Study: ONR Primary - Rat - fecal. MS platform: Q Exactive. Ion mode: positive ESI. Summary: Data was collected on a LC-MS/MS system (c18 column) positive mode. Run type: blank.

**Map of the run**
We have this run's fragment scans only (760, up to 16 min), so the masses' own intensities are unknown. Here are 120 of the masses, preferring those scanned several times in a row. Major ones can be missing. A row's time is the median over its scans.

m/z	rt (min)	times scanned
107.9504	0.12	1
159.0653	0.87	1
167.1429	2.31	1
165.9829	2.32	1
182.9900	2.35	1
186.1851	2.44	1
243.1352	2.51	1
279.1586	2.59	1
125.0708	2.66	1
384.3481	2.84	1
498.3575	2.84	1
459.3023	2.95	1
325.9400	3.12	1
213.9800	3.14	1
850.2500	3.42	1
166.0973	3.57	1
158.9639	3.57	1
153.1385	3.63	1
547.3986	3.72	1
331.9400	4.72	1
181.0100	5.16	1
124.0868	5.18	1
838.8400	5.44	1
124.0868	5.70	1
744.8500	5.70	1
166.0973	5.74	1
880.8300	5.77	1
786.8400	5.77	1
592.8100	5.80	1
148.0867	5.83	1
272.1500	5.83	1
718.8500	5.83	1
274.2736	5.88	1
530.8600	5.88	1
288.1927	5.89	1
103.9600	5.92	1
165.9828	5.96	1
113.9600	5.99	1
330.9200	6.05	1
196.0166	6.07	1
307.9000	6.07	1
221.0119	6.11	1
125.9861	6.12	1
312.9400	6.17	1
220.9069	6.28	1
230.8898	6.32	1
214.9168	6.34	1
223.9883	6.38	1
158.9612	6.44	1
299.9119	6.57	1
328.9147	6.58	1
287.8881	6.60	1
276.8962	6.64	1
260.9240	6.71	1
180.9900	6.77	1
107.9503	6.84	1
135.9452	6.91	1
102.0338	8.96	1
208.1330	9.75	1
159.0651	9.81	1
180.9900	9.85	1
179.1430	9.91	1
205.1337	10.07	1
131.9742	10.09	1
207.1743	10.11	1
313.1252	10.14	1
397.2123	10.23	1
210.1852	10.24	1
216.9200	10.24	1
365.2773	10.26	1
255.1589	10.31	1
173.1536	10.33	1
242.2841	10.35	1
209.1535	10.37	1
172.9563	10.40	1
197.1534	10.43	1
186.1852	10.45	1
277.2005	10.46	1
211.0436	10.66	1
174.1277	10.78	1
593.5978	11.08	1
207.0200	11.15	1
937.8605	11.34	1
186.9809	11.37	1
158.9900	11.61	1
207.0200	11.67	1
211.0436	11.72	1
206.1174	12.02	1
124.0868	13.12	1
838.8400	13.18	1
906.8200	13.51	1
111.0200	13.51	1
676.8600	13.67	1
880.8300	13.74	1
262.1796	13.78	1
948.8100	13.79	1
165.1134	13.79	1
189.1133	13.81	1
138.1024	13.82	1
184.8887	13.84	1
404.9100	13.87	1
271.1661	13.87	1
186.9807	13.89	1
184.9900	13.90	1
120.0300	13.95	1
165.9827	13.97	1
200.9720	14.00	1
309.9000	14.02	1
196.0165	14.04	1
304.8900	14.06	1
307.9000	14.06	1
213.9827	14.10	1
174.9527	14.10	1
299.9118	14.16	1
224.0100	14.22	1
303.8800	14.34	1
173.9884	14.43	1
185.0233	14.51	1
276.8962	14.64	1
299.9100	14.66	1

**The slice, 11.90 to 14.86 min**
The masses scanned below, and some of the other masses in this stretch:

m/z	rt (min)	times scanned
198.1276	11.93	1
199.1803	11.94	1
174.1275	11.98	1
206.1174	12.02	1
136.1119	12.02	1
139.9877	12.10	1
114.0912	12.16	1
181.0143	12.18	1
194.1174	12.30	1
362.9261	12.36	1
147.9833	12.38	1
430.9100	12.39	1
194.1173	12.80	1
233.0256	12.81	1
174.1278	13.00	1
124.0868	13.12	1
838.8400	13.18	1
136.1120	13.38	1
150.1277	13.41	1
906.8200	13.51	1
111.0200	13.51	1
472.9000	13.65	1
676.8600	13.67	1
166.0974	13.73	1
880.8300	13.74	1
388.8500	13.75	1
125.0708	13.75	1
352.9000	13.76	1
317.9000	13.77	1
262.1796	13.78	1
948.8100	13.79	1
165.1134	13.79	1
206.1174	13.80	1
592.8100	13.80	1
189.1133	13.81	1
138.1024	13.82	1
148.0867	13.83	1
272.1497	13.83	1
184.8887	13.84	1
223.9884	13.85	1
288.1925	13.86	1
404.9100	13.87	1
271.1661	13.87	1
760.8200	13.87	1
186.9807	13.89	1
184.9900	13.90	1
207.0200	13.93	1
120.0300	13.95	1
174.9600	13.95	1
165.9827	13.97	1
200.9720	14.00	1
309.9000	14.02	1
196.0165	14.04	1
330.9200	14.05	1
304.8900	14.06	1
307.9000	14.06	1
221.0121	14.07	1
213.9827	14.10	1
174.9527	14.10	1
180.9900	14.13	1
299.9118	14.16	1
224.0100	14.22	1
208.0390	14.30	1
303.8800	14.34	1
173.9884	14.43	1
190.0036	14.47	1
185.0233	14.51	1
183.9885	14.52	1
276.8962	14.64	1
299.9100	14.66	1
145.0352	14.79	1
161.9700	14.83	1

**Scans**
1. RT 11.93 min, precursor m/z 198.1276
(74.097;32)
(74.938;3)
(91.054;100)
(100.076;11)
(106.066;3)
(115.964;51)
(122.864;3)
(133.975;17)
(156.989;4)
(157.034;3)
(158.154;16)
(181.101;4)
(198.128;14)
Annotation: Ion formula C14H16N+; adduct and structure open.

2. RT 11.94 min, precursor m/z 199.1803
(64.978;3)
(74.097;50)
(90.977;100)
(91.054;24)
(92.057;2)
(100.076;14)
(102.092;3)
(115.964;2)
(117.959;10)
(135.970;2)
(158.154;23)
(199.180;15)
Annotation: Best ion formula, uncertain: C11H23N2O+. (p = 0.61). Class: Organic carbonic acids and derivatives.
Candidates for C11H22N2O [M+H]+, with the chance of each:
- 3-cyclohexyl-1,1-diethylurea, CCN(CC)C(=O)NC1CCCCC1: 30%
- other: 70%
Annotated peaks:
- 74.097 = C4H12N+ (loss of C7H11NO)
- 91.054 = C7H7+
- 100.076 = C5H10NO+ (loss of C6H13N)
- 158.154 = C9H20NO+ (loss of C2H3N)
- 199.180 = C11H23N2O+ precursor

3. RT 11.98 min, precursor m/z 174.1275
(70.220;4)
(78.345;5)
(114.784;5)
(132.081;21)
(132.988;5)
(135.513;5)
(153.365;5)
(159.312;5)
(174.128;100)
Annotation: Ion formula C12H16N+; adduct and structure open. A better scan would help confirm this.

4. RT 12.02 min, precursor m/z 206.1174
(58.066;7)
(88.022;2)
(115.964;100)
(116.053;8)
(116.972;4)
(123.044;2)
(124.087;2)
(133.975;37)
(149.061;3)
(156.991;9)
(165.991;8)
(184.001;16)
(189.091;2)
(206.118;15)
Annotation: Best ion formula, uncertain: C12H16NO2+. This spectrum alone may not be enough to confirm it. Much of the strong signal is not assigned to this ion.

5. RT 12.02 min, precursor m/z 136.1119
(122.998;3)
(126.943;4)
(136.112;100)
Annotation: Best ion formula, uncertain: C9H14N+. A better scan would help confirm this.

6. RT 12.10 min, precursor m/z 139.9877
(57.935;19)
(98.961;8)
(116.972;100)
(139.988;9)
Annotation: Likely inorganic or metal-containing ion. (p = 0.80)

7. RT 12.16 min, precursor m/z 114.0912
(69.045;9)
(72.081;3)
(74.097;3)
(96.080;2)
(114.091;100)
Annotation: C6H12NO+; most likely C6H11NO as [M+H]+. No structure assigned.

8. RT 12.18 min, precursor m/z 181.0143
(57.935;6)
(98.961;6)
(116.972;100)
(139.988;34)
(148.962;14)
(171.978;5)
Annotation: Likely inorganic or metal-containing ion. (p = 0.80)

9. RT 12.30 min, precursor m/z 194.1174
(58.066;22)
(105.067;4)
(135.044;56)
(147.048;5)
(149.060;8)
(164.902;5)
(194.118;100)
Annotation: C11H16NO2+; most likely C11H15NO2 as [M+H]+. No structure assigned. (p = 0.92).
Annotated peaks:
- 58.066 = C3H8N+ (loss of C8H8O2)
- 135.044 = C8H7O2+ (loss of C3H9N)
- 149.060 = C9H9O2+ (loss of C2H7N)
- 194.118 = C11H16NO2+ precursor

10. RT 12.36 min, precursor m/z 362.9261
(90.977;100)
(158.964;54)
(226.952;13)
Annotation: Likely salt cluster ion. (p = 0.94)

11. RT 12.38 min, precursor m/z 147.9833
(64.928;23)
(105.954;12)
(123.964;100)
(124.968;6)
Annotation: Likely inorganic or metal-containing ion. (p = 0.80)

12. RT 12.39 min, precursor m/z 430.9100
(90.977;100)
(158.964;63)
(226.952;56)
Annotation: Likely salt cluster ion. (p = 0.80)

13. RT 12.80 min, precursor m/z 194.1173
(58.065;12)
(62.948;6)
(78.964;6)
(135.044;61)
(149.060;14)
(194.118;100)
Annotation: C11H16NO2+; most likely C11H15NO2 as [M+H]+. No structure assigned. (p = 0.90).
Candidates for C11H15NO2 [M+H]+, with the chance of each:
- 1,3-Benzodioxolylbutanamine, CCC(N)Cc1ccc2c(c1)OCO2: 9%
- CNC(C)Cc1cccc(C(=O)O)c1 (in silico): 3%
- other: 88%
Annotated peaks:
- 58.065 = C3H8N+ (loss of C8H8O2)
- 135.044 = C8H7O2+ (loss of C3H9N)
- 149.060 = C9H9O2+ (loss of C2H7N)
- 194.118 = C11H16NO2+ precursor

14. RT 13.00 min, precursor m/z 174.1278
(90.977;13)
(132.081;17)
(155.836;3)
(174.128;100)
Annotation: C12H16N+; most likely C12H15N as [M+H]+. No structure assigned. (p = 0.94).
Annotated peaks:
- 132.081 = C9H10N+ (loss of C3H6)
- 174.128 = C12H16N+ precursor

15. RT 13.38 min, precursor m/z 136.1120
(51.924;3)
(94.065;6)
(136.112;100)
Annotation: Ion formula C9H14N+; adduct and structure open. A better scan would help confirm this. (p = 0.98).
Annotated peaks:
- 94.065 = C6H8N+ (loss of C3H6)
- 136.112 = C9H14N+ precursor

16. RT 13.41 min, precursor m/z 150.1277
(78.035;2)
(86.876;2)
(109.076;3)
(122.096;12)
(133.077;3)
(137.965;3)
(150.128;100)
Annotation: Ion formula C10H16N+; adduct and structure open.

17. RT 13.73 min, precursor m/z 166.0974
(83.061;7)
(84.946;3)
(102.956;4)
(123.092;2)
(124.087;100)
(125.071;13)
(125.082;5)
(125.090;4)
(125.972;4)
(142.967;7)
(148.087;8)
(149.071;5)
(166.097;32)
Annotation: C8H12N3O+; most likely C8H11N3O as [M+H]+. No structure assigned. (p = 0.87).
Candidates for C8H11N3O [M+H]+, with the chance of each:
- N-(2,5-dimethylpyrimidin-4-yl)acetamide, CC(=O)Nc1nc(C)ncc1C (in silico): 9%
- CC(=O)Nc1cnc(C)nc1C (in silico): 4%
- CC(=O)Nc1nc(C)cnc1C (in silico): 4%
- other: 83%
Annotated peaks:
- 83.061 = C4H7N2+ (loss of C4H5NO)
- 124.087 = C6H10N3+ (loss of C2H2O)
- 125.071 = C6H9N2O+ (loss of C2H3N)
- 148.087 = C8H10N3+ (loss of H2O)
- 149.071 = C8H9N2O+ (loss of NH3)
- 166.097 = C8H12N3O+ precursor

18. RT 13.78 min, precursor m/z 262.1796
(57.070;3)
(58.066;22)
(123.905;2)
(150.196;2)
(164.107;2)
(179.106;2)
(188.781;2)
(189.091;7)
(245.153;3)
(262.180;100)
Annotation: Ion formula C16H24NO2+; adduct and structure open. (p = 1.00).
Annotated peaks:
- 57.070 = C4H9+
- 58.066 = C3H8N+
- 164.107 = C10H14NO+ (loss of C6H10O)
- 179.106 = C11H15O2+ (loss of C5H9N)
- 189.091 = C12H13O2+ (loss of C4H11N)
- 245.153 = C16H21O2+ (loss of NH3)
- 262.180 = C16H24NO2+ precursor

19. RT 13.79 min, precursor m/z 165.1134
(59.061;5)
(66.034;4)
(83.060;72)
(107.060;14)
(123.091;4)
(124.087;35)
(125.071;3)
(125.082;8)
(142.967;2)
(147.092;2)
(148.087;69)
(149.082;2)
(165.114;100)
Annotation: Ion formula C8H13N4+; adduct and structure open. (p = 1.00).
Annotated peaks:
- 59.061 = C2H7N2+ (loss of C6H6N2)
- 66.034 = C4H4N+ (loss of C4H9N3)
- 83.060 = C4H7N2+ (loss of C4H6N2)
- 107.060 = C6H7N2+ (loss of C2H6N2)
- 123.091 = C7H11N2+ (loss of CH2N2)
- 124.087 = C6H10N3+ (loss of C2H3N)
- 125.082 = C5H9N4+ (loss of C3H4)
- 148.087 = C8H10N3+ (loss of NH3)
- 165.114 = C8H13N4+ precursor

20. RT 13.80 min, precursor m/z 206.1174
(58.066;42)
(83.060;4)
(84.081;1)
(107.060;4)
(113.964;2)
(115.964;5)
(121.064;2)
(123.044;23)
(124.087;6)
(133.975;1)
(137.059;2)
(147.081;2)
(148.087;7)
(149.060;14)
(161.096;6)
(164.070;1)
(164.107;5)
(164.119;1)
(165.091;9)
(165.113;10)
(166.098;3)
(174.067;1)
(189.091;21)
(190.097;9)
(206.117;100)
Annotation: Ion formula C12H16NO2+; adduct and structure open. (p = 0.99).
Annotated peaks:
- 58.066 = C3H8N+ (loss of C9H8O2)
- 121.064 = C8H9O+ (loss of C4H7NO)
- 123.044 = C7H7O2+ (loss of C5H9N)
- 147.081 = C10H11O+ (loss of C2H5NO)
- 149.060 = C9H9O2+ (loss of C3H7N)
- 161.096 = C11H13O+ (loss of CH3NO)
- 164.107 = C10H14NO+ (loss of C2H2O)
- 165.091 = C10H13O2+ (loss of C2H3N)
- 189.091 = C12H13O2+ (loss of NH3)
- 206.117 = C12H16NO2+ precursor

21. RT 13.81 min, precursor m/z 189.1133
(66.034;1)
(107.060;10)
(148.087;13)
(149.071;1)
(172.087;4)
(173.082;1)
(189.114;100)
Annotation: Ion formula C10H13N4+; adduct and structure open. (p = 0.99).
Annotated peaks:
- 66.034 = C4H4N+ (loss of C6H9N3)
- 107.060 = C6H7N2+ (loss of C4H6N2)
- 148.087 = C8H10N3+ (loss of C2H3N)
- 172.087 = C10H10N3+ (loss of NH3)
- 173.082 = C9H9N4+ (loss of CH4)
- 189.114 = C10H13N4+ precursor

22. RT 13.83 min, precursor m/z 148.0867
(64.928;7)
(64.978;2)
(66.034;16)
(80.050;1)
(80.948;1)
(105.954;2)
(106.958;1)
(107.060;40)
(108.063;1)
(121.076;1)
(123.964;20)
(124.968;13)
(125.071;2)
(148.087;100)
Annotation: Ion formula C8H10N3+; adduct and structure open. (p = 1.00).
Annotated peaks:
- 66.034 = C4H4N+ (loss of C4H6N2)
- 107.060 = C6H7N2+ (loss of C2H3N)
- 148.087 = C8H10N3+ precursor

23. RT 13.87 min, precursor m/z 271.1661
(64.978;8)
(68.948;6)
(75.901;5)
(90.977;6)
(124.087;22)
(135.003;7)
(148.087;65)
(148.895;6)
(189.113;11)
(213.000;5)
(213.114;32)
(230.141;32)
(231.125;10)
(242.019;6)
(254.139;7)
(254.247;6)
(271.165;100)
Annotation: Ion formula C14H19N6+; adduct and structure open. Another ion of the same compound would help confirm this. (p = 0.90).
Annotated peaks:
- 124.087 = C6H10N3+ (loss of C8H9N3)
- 148.087 = C8H10N3+ (loss of C6H9N3)
- 189.113 = C10H13N4+ (loss of C4H6N2)
- 213.114 = C12H13N4+ (loss of C2H6N2)
- 230.141 = C12H16N5+ (loss of C2H3N)
- 254.139 = C14H16N5+ (loss of NH3)
- 271.165 = C14H19N6+ precursor

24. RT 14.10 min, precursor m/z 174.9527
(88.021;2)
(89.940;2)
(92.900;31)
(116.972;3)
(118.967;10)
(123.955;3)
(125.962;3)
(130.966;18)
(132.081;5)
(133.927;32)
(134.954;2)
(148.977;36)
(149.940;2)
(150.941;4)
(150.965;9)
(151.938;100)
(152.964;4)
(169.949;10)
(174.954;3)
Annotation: Likely inorganic or metal-containing ion. (p = 0.80)

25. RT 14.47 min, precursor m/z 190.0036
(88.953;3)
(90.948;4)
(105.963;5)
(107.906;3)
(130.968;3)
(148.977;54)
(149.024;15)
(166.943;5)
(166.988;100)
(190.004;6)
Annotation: Likely inorganic or metal-containing ion. (p = 0.80)

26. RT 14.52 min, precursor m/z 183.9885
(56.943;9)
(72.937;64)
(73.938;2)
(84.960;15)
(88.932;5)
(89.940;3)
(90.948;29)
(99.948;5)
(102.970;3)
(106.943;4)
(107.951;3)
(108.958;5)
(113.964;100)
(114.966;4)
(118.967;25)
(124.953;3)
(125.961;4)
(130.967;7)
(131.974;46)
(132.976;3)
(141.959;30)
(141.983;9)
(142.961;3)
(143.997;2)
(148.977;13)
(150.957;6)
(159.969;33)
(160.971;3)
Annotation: Likely inorganic or metal-containing ion. (p = 0.80)

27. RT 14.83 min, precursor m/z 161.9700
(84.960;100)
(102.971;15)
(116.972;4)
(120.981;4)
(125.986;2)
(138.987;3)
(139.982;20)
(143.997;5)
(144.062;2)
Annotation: Likely inorganic or metal-containing ion. (p = 0.80)

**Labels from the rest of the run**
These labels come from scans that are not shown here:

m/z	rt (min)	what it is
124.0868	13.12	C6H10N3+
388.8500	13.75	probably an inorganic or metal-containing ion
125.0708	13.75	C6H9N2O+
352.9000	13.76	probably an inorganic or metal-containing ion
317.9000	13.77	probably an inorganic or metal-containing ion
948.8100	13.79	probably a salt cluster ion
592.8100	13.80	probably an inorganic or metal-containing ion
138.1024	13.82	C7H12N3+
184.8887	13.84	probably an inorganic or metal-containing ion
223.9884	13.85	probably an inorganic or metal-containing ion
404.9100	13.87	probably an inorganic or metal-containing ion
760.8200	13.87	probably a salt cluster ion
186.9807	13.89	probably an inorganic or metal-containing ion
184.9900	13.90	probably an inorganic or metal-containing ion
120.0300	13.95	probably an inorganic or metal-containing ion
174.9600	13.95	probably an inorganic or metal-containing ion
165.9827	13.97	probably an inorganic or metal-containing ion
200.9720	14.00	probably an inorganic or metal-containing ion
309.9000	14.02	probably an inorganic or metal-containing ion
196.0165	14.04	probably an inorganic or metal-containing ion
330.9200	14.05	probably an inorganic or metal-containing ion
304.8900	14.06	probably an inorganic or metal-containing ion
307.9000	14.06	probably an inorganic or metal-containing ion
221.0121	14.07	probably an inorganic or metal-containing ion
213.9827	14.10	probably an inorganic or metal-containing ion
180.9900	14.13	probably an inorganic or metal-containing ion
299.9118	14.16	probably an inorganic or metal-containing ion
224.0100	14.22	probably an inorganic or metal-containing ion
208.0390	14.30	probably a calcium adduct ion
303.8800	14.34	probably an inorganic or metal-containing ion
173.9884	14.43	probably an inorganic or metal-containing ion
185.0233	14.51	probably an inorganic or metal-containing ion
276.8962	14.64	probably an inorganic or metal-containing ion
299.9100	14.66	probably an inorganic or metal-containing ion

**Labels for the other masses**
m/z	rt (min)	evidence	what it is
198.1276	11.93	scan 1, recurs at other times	probably C14H16N+ (perhaps background, or a peak's tail)
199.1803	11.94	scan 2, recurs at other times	tentatively C11H23N2O+ (perhaps background, or a peak's tail)
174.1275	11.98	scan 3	probably C12H16N+
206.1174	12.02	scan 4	tentatively C12H16NO2+ (the spectrum may be mixed)
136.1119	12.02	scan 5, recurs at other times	tentatively C9H14N+ (perhaps background, or a peak's tail)
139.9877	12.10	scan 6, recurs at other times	probably an inorganic or metal-containing ion (perhaps background, or a peak's tail)
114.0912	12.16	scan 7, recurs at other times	probably C6H11NO [M+H]+ (perhaps background, or a peak's tail)
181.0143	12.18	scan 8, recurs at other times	probably an inorganic or metal-containing ion (perhaps background, or a peak's tail)
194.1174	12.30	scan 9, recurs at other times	probably C11H15NO2 [M+H]+ (perhaps background, or a peak's tail)
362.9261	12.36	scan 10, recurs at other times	probably a salt cluster ion (perhaps background, or a peak's tail)
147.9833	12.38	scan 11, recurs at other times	probably an inorganic or metal-containing ion (perhaps background, or a peak's tail)
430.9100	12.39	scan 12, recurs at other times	probably a salt cluster ion (perhaps background, or a peak's tail)
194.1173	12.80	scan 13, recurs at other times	probably C11H15NO2 [M+H]+ (perhaps background, or a peak's tail)
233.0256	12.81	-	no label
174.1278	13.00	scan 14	probably C12H15N [M+H]+
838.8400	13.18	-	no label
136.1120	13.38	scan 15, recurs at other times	probably C9H14N+ (perhaps background, or a peak's tail)
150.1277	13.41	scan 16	probably C10H16N+
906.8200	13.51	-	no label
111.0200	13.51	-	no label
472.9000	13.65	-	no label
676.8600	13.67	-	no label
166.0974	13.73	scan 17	probably C8H11N3O [M+H]+
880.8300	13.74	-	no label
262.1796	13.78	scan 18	C16H24NO2+
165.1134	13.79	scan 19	C8H13N4+
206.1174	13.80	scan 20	C12H16NO2+
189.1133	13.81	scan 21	C10H13N4+
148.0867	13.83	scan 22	C8H10N3+
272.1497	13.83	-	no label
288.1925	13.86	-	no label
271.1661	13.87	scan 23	probably C14H19N6+
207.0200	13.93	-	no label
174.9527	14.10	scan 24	probably an inorganic or metal-containing ion
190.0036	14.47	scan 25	probably an inorganic or metal-containing ion
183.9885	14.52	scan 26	probably an inorganic or metal-containing ion
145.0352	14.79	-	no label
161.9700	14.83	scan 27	probably an inorganic or metal-containing ion